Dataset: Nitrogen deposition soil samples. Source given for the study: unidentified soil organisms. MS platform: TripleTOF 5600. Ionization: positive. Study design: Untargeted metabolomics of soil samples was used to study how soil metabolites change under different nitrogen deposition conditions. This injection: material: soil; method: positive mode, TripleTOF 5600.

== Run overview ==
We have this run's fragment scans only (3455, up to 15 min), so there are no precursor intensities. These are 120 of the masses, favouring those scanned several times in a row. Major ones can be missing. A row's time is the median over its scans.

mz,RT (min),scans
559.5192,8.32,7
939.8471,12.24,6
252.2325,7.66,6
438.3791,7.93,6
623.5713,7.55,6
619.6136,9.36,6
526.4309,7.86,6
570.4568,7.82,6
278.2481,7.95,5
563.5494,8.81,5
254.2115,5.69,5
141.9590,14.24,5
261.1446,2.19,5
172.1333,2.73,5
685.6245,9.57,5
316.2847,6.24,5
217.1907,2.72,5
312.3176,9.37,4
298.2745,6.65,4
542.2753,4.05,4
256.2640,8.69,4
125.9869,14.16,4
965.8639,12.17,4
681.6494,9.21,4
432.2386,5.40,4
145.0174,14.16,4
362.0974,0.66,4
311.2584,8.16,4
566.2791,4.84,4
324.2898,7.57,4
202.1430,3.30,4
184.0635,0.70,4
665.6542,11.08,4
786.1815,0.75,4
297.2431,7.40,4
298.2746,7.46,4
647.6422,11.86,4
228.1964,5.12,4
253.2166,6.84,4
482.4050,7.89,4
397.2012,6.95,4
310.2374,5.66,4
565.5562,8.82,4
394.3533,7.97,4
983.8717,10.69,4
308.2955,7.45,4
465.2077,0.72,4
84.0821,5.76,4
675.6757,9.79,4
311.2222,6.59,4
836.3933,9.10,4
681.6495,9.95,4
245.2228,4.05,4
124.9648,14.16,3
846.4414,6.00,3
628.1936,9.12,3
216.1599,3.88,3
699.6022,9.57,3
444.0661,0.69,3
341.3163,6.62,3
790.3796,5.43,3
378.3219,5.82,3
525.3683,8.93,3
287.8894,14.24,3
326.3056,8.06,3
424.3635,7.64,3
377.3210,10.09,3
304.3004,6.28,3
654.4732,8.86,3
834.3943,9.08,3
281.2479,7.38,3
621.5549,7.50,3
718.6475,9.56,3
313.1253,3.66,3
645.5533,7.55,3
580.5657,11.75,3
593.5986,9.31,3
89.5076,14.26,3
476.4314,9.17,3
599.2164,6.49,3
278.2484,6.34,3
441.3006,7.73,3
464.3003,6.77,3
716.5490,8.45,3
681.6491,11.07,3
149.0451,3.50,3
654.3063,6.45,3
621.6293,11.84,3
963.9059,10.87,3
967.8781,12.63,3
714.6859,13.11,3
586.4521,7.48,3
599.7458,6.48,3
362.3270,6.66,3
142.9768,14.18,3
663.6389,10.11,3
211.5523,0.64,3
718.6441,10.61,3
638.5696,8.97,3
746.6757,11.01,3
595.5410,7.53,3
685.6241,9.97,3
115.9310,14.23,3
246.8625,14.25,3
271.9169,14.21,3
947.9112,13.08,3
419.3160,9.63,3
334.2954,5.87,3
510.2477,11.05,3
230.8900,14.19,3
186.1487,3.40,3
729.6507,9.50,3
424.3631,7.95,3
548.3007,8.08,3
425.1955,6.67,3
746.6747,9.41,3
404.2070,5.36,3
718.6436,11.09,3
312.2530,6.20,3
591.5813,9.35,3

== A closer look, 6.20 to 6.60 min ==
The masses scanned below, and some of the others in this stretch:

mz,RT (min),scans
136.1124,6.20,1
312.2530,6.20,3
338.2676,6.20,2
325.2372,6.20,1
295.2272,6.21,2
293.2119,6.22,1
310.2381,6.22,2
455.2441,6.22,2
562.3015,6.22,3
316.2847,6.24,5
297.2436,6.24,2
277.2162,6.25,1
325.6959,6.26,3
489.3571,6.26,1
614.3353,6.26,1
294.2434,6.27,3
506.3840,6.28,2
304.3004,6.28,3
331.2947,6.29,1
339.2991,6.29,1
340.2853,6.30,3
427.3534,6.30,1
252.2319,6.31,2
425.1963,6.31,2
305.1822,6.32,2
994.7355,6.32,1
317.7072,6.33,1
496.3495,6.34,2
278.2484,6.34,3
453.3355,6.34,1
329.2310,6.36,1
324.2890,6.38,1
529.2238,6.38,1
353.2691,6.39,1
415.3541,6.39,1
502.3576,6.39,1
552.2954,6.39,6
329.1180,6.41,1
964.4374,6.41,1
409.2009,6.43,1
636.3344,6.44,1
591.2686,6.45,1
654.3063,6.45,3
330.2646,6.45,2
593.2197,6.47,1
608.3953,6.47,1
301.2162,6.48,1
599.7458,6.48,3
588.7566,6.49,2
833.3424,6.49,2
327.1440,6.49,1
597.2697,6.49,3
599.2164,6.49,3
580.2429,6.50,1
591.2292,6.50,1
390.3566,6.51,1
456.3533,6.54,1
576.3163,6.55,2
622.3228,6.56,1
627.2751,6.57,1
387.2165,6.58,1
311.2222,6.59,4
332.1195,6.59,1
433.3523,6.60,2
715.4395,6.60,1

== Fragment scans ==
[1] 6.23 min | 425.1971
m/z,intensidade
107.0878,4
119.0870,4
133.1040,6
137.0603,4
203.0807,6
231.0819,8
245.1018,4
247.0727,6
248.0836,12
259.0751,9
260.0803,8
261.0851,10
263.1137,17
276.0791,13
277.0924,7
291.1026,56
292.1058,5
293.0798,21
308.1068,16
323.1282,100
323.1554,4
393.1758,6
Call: The ion is C25H29O6+.
Peak formulas, by exact mass: 231.0819 = C17H11O+; 291.1026 = C19H15O3+; 293.0798 = C18H13O4+; 323.1282 = C20H19O4+

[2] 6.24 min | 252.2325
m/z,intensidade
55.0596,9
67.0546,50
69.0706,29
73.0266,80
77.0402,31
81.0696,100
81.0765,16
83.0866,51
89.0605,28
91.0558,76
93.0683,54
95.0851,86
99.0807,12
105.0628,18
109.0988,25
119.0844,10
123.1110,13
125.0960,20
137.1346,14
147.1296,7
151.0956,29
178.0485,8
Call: The ion is C16H30NO+.
Peak formulas, by exact mass: 67.0546 = C5H7+; 69.0706 = C5H9+; 77.0402 = C6H5+; 81.0696 = C6H9+; 83.0866 = C6H11+; 91.0558 = C7H7+; 95.0851 = C7H11+; 99.0807 = C6H11O+; 119.0844 = C9H11+; 125.0960 = C8H13O+

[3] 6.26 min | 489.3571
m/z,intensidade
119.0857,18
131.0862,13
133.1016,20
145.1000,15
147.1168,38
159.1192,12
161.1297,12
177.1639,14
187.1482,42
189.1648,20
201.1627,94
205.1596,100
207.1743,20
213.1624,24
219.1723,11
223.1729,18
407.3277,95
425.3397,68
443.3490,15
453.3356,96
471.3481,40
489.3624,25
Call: Likely euscaphic acid, CC1CCC2(C(=O)O)CCC3(C)C(=CCC4C5(C)CC(O)C(O)C(C)(C)C5CCC43C)C2C1(C)O or a close isomer (C30H48O5, [M+H]+).
Peak formulas, by exact mass: 119.0857 = C9H11+; 131.0862 = C10H11+; 133.1016 = C10H13+; 145.1000 = C11H13+; 147.1168 = C11H15+; 177.1639 = C13H21+; 187.1482 = C14H19+; 189.1648 = C14H21+; 201.1627 = C15H21+; 205.1596 = C14H21O+; 207.1743 = C14H23O+; 213.1624 = C16H21+; 425.3397 = C29H45O2+ (loss of CH2O2 + H2O); 443.3490 = C29H47O3+ (loss of CH2O2); 453.3356 = C30H45O3+ (loss of 2 H2O); 471.3481 = C30H47O4+ (loss of H2O); 489.3624 = C30H49O5+ precursor
Structure candidates for C30H48O5 [M+H]+, most likely first: euscaphic acid, CC1CCC2(C(=O)O)CCC3(C)C(=CCC4C5(C)CC(O)C(O)C(C)(C)C5CCC43C)C2C1(C)O (47%); arjunic acid, CC1(C)CCC2(C(=O)O)CCC3(C)C(=CCC4C5(C)CC(O)C(O)C(C)(C)C5CCC43C)C2C1O (7%); CC(C(=O)O)C1(O)CCC2C3=CCC4C5(C)CC(O)C(O)C(C)(C)C5CCC4(C)C3(C)CCC21C (4%); CC1(C)CCC2(C(=O)O)CCC3(C)C(=CCC4C5(C)CC(O)C(O)C(C)(C)C5CCC43C)C2(O)C1 (4%); other (38%)

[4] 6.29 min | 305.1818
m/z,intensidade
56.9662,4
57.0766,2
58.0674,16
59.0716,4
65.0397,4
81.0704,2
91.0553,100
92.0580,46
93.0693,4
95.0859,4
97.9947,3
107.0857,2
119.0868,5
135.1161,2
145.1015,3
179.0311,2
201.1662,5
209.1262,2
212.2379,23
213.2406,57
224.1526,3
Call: Small ions: 119.0868 C9H11+, 91.0553 C7H7+. Often a marker: 91.0553 (benzyl or tropylium); isomers are possible.

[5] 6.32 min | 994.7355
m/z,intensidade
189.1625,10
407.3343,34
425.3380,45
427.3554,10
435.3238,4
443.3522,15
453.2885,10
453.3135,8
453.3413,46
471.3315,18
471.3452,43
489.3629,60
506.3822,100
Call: Comes out with scan 3, and the two masses fit one molecule, C30H48O5, as [M+H]+ there and [2M+NH4]+ here. Likely euscaphic acid, CC1CCC2(C(=O)O)CCC3(C)C(=CCC4C5(C)CC(O)C(O)C(C)(C)C5CCC43C)C2C1(C)O or a close isomer (C30H48O5, [2M+NH4]+). Another ion of the same compound would help confirm this.
Peak formulas, by exact mass: 189.1625 = C14H21+; 427.3554 = C29H47O2+; 443.3522 = C29H47O3+; 453.3135 = C33H41O+; 471.3315 = C26H47O7+; 471.3452 = C30H47O4+

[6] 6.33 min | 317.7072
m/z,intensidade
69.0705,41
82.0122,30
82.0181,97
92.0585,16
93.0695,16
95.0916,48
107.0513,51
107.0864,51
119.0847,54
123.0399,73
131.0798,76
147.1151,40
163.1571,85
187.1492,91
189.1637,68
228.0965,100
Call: Small ions: 107.0864 C8H11+, 69.0705 C5H9+.

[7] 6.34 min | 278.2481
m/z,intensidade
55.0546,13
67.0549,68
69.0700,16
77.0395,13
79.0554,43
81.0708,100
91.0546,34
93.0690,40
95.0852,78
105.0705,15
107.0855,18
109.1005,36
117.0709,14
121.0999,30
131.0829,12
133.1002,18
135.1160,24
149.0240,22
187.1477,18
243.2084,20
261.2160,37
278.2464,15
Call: A weak lead: FA 18:3 amide, C18H31NO, [M+H]+.
Peak formulas, by exact mass: 55.0546 = C4H7+; 67.0549 = C5H7+; 69.0700 = C5H9+; 77.0395 = C6H5+; 79.0554 = C6H7+; 81.0708 = C6H9+; 91.0546 = C7H7+; 93.0690 = C7H9+; 95.0852 = C7H11+; 105.0705 = C8H9+; 107.0855 = C8H11+; 109.1005 = C8H13+; 117.0709 = C9H9+; 133.1002 = C10H13+; 135.1160 = C10H15+; 278.2464 = C18H32NO+ precursor

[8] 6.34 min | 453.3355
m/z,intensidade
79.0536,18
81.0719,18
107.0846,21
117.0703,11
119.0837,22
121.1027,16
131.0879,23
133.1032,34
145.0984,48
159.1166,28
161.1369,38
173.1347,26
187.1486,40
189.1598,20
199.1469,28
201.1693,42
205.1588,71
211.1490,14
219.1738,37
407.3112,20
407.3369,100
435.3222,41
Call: The ion is C30H45O3+.

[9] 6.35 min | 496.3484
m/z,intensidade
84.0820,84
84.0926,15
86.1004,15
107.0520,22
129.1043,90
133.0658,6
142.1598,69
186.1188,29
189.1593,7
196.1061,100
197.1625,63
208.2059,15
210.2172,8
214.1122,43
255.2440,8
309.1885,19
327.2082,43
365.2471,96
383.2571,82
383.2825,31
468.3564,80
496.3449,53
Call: Precursor loses CO to 468.3564. Small ions: 142.1598 C9H20N+, 84.0820 C5H10N+. Often a marker: 84.0820 (lysine or pipecolate immonium); isomers are possible.

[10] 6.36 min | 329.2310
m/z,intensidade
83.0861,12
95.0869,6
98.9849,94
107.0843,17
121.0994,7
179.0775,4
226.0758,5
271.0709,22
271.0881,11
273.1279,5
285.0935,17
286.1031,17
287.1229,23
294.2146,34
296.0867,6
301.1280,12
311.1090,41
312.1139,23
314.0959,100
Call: Small ions: 95.0869 C7H11+, 83.0861 C6H11+.

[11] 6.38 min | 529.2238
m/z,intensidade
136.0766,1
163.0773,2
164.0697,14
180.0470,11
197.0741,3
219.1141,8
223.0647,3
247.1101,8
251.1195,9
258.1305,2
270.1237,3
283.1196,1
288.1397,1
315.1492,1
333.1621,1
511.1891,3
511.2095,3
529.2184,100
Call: No annotation.

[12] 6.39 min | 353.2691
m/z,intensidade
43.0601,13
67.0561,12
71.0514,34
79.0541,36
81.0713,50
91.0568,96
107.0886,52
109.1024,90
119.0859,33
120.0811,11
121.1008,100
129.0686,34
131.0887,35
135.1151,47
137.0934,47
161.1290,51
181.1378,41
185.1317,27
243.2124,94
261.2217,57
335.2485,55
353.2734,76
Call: Small ions: 120.0811 C8H10N+, 119.0859 C9H11+, 109.1024 C8H13+, 81.0713 C6H9+.

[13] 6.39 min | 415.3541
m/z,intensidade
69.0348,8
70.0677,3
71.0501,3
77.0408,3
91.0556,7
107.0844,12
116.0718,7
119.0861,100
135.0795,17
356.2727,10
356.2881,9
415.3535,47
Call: Candidate ion formulas, none certain: C23H47N2O4+, score 0.43; C28H47O2+, score 0.35. Small ions: 119.0861 C9H11+, 116.0718 C5H10NO2+, 69.0348 C4H5O+.

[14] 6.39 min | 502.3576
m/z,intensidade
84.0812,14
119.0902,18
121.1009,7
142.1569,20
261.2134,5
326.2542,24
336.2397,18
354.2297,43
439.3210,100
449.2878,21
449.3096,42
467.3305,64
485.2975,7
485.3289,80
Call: Precursor loses NH3 to 485.3289. Small ions: 84.0812 C5H10N+.

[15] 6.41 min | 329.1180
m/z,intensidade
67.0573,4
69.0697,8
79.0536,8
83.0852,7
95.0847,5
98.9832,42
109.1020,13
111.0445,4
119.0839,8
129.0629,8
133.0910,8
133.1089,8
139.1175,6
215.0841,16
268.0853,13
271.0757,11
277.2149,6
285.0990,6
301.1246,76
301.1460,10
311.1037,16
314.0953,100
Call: Precursor loses CO to 301.1246. Small ions: 109.1020 C8H13+, 83.0852 C6H11+, 69.0697 C5H9+.

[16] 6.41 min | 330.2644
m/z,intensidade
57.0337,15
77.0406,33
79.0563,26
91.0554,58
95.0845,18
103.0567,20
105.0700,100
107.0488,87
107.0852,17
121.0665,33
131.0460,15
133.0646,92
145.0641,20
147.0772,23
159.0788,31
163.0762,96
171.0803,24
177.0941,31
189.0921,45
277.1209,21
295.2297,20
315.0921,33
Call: Best ion formula, uncertain: C18H36NO4+.
Peak formulas, by exact mass: 57.0337 = C3H5O+; 91.0554 = C7H7+; 95.0845 = C7H11+; 105.0700 = C8H9+; 107.0488 = C7H7O+; 107.0852 = C8H11+; 121.0665 = C8H9O+; 133.0646 = C9H9O+; 145.0641 = C10H9O+; 163.0762 = C10H11O2+; 295.2297 = C18H31O3+ (loss of H2O + NH3)

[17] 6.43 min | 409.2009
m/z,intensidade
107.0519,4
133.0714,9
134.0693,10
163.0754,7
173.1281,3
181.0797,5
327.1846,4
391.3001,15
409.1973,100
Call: The ion is C23H30NaO5+. Another ion of the same compound would help confirm this.

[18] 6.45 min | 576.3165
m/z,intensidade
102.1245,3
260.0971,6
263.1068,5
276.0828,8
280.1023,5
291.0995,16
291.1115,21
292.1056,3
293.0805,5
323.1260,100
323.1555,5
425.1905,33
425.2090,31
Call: Best ion formula, uncertain: C31H46NO9+. Much of the strong signal is not assigned to this ion.

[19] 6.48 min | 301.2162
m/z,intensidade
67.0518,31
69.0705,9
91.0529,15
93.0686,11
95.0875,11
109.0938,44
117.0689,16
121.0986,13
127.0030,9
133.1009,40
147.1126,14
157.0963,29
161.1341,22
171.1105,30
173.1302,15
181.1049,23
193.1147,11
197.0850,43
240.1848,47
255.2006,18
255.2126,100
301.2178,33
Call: Best ion formula, uncertain: C20H29O2+.

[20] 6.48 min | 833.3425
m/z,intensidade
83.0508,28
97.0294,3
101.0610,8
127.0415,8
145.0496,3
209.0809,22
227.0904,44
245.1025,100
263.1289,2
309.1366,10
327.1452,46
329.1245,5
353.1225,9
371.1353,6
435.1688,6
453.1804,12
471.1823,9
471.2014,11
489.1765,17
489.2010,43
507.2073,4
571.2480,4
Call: Best ion formula, uncertain: C38H57O20+.
Peak formulas, by exact mass: 101.0610 = C5H9O2+; 209.0809 = C11H13O4+; 227.0904 = C11H15O5+; 245.1025 = C11H17O6+; 309.1366 = C16H21O6+; 327.1452 = C16H23O7+; 329.1245 = C15H21O8+; 353.1225 = C17H21O8+; 371.1353 = C17H23O9+; 471.2014 = C26H31O8+; 489.1765 = C25H29O10+; 489.2010 = C22H33O12+; 507.2073 = C22H35O13+

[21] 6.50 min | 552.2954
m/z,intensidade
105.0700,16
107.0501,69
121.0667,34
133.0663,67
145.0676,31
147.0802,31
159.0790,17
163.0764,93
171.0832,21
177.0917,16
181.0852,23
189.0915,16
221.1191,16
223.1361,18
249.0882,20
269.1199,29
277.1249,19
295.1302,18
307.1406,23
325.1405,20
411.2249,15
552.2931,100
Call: Best ion formula, uncertain: C32H42NO7+.
Peak formulas, by exact mass: 105.0700 = C8H9+; 107.0501 = C7H7O+; 133.0663 = C9H9O+; 147.0802 = C10H11O+; 163.0764 = C10H11O2+; 177.0917 = C11H13O2+; 181.0852 = C10H13O3+; 189.0915 = C12H13O2+; 221.1191 = C13H17O3+; 277.1249 = C19H17O2+; 552.2931 = C32H42NO7+ precursor

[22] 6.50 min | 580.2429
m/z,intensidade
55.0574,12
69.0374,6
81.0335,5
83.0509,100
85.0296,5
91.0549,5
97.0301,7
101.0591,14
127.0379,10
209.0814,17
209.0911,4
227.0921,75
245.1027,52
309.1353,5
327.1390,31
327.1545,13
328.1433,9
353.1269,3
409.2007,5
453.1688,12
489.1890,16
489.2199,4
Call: Small ions: 91.0549 C7H7+, 85.0296 C4H5O2+.

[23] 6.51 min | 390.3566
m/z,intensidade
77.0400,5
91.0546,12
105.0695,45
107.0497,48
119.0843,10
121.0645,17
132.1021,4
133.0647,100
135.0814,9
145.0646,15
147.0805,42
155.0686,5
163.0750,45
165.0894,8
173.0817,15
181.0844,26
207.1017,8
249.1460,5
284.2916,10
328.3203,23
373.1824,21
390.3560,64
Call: Best ion formula, uncertain: C22H48NO4+.

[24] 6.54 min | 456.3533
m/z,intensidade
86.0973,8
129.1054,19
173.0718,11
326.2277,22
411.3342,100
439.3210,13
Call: Best ion formula, uncertain: C23H46N5O4+.
Peak formulas, by exact mass: 86.0973 = C5H12N+; 173.0718 = C10H9N2O+; 411.3342 = C22H43N4O3+ (loss of CH3NO)
Structure candidates for C23H42N4O4 [M+NH4]+, most likely first: Halolitoralin C, CCC(C)C1NC(=O)C(CC(C)C)NC(=O)C(C(C)CC)NC(=O)C(C(C)C)NC1=O (27%); Halolitoralin B, CCC(C)C1NC(=O)C(CC(C)C)NC(=O)C(C(C)C)NC(=O)C(CC(C)C)NC1=O (4%); other (69%)

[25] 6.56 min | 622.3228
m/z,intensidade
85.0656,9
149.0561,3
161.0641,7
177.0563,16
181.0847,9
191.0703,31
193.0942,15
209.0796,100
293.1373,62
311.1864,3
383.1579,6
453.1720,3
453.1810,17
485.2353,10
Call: Tentatively COc1cc(C(O)C(COC(=O)CC(C)C)Oc2c(OC)cc(C=CCOC(=O)CC(C)C)cc2OC)cc(OC)c1O or a related isomer (C32H44O11, [M+NH4]+).
Peak formulas, by exact mass: 85.0656 = C5H9O+; 177.0563 = C10H9O3+; 181.0847 = C10H13O3+; 191.0703 = C11H11O3+; 209.0796 = C11H13O4+; 293.1373 = C16H21O5+; 485.2353 = C24H37O10+
Structure candidates for C32H44O11 [M+NH4]+, most likely first: COc1cc(C(O)C(COC(=O)CC(C)C)Oc2c(OC)cc(C=CCOC(=O)CC(C)C)cc2OC)cc(OC)c1O (34%); COc1cc(C(OC(=O)CC(C)C)C(C)Oc2c(OC)cc(C(O)C(C)OC(=O)CC(C)C)cc2OC)cc2c1OCO2 (in silico) (3%); other (63%)

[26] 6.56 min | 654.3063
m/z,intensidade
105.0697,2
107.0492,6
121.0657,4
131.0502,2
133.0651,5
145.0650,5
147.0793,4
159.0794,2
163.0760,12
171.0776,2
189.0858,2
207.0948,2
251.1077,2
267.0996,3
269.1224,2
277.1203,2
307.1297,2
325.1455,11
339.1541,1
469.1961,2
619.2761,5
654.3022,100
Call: C39H44NO8+; most likely C39H40O8 as [M+NH4]+. No structure assigned.
Peak formulas, by exact mass: 105.0697 = C8H9+; 107.0492 = C7H7O+; 121.0657 = C8H9O+; 131.0502 = C9H7O+; 133.0651 = C9H9O+; 145.0650 = C10H9O+; 147.0793 = C10H11O+; 159.0794 = C11H11O+; 163.0760 = C10H11O2+; 251.1077 = C17H15O2+; 269.1224 = C10H21O8+; 277.1203 = C19H17O2+; 325.1455 = C20H21O4+; 619.2761 = C39H39O7+ (loss of H2O + NH3); 654.3022 = C39H44NO8+ precursor

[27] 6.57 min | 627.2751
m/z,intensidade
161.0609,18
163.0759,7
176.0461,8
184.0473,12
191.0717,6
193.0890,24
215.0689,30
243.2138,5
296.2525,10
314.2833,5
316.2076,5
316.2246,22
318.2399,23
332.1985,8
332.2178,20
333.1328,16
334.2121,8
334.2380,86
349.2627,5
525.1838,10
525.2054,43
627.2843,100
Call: Appears at about the same time as scan 25, and together they fit one molecule, C32H44O11, as [M+NH4]+ there and [M+Na]+ here. The ion is then C32H44NaO11+.
Peak formulas, by exact mass: 161.0609 = C10H9O2+; 163.0759 = C10H11O2+; 191.0717 = C11H11O3+; 627.2843 = C32H44NaO11+ precursor

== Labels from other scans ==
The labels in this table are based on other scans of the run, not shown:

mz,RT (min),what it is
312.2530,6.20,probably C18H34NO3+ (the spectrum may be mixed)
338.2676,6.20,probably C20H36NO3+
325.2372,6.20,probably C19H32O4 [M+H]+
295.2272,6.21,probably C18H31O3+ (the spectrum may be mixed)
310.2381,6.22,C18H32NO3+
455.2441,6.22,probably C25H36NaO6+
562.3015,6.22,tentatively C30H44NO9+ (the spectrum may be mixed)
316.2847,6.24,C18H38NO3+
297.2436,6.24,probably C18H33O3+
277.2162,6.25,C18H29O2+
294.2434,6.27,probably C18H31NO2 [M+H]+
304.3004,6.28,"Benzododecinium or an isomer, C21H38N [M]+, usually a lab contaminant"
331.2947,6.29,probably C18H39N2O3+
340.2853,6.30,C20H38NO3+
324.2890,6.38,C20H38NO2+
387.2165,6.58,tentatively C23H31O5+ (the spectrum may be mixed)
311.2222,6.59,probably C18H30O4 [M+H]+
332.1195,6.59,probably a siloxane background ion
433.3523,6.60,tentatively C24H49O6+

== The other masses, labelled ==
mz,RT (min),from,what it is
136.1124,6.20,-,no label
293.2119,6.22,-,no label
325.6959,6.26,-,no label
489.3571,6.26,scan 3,"likely euscaphic acid or an isomer, C30H48O5 [M+H]+"
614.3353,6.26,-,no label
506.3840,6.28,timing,probably [M+NH4]+ of the molecule that gives 489.3571 (likely euscaphic acid or an isomer)
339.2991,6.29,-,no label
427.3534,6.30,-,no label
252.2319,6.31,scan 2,C16H30NO+
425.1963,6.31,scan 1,C25H29O6+
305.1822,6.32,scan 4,no label
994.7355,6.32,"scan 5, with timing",probably [2M+NH4]+ of the molecule that gives 489.3571 (likely euscaphic acid or an isomer)
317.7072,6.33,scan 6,no label
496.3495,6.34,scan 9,no label
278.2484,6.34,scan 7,"tentatively FA 18:3 amide, C18H31NO [M+H]+"
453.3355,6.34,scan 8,probably C30H45O3+
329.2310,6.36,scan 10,no label
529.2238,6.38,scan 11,no label
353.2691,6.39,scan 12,no label
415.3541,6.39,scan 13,no label
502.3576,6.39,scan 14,no label
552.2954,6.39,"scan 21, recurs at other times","tentatively C32H42NO7+ (perhaps background, or a peak's tail)"
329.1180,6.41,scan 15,no label
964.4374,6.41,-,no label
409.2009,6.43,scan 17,probably C23H30NaO5+
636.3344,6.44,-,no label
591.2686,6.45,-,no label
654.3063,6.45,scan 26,probably C39H40O8 [M+NH4]+
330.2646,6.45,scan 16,tentatively C18H36NO4+
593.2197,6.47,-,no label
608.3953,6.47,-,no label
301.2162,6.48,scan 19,tentatively C20H29O2+
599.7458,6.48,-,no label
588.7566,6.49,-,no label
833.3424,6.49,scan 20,tentatively C38H57O20+
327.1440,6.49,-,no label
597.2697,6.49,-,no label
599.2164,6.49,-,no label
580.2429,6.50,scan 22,no label
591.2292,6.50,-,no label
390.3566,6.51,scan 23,tentatively C22H48NO4+
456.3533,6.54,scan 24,tentatively C23H46N5O4+
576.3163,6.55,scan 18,tentatively C31H46NO9+ (the spectrum may be mixed)
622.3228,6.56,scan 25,"tentatively COc1cc(C(O)C(COC(=O)CC(C)C)Oc2c(OC)cc(C=CCOC(=O)CC(C)C)cc2OC)cc(OC)c1O or an isomer, C32H44O11 [M+NH4]+"
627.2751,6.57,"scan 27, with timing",probably [M+Na]+ of the molecule that gives 622.3228 (C32H44O11)
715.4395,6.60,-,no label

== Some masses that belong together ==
- At 6.26 min, 3 masses probably come from one molecule, likely euscaphic acid or an isomer (C30H48O5): 489.3571 [M+H]+, 506.3840 [M+NH4]+ and 994.7355 [2M+NH4]+.
- At 6.56 min, 2 masses probably come from one molecule, tentatively COc1cc(C(O)C(COC(=O)CC(C)C)Oc2c(OC)cc(C=CCOC(=O)CC(C)C)cc2OC)cc(OC)c1O or an isomer (C32H44O11): 622.3228 [M+NH4]+ and 627.2751 [M+Na]+.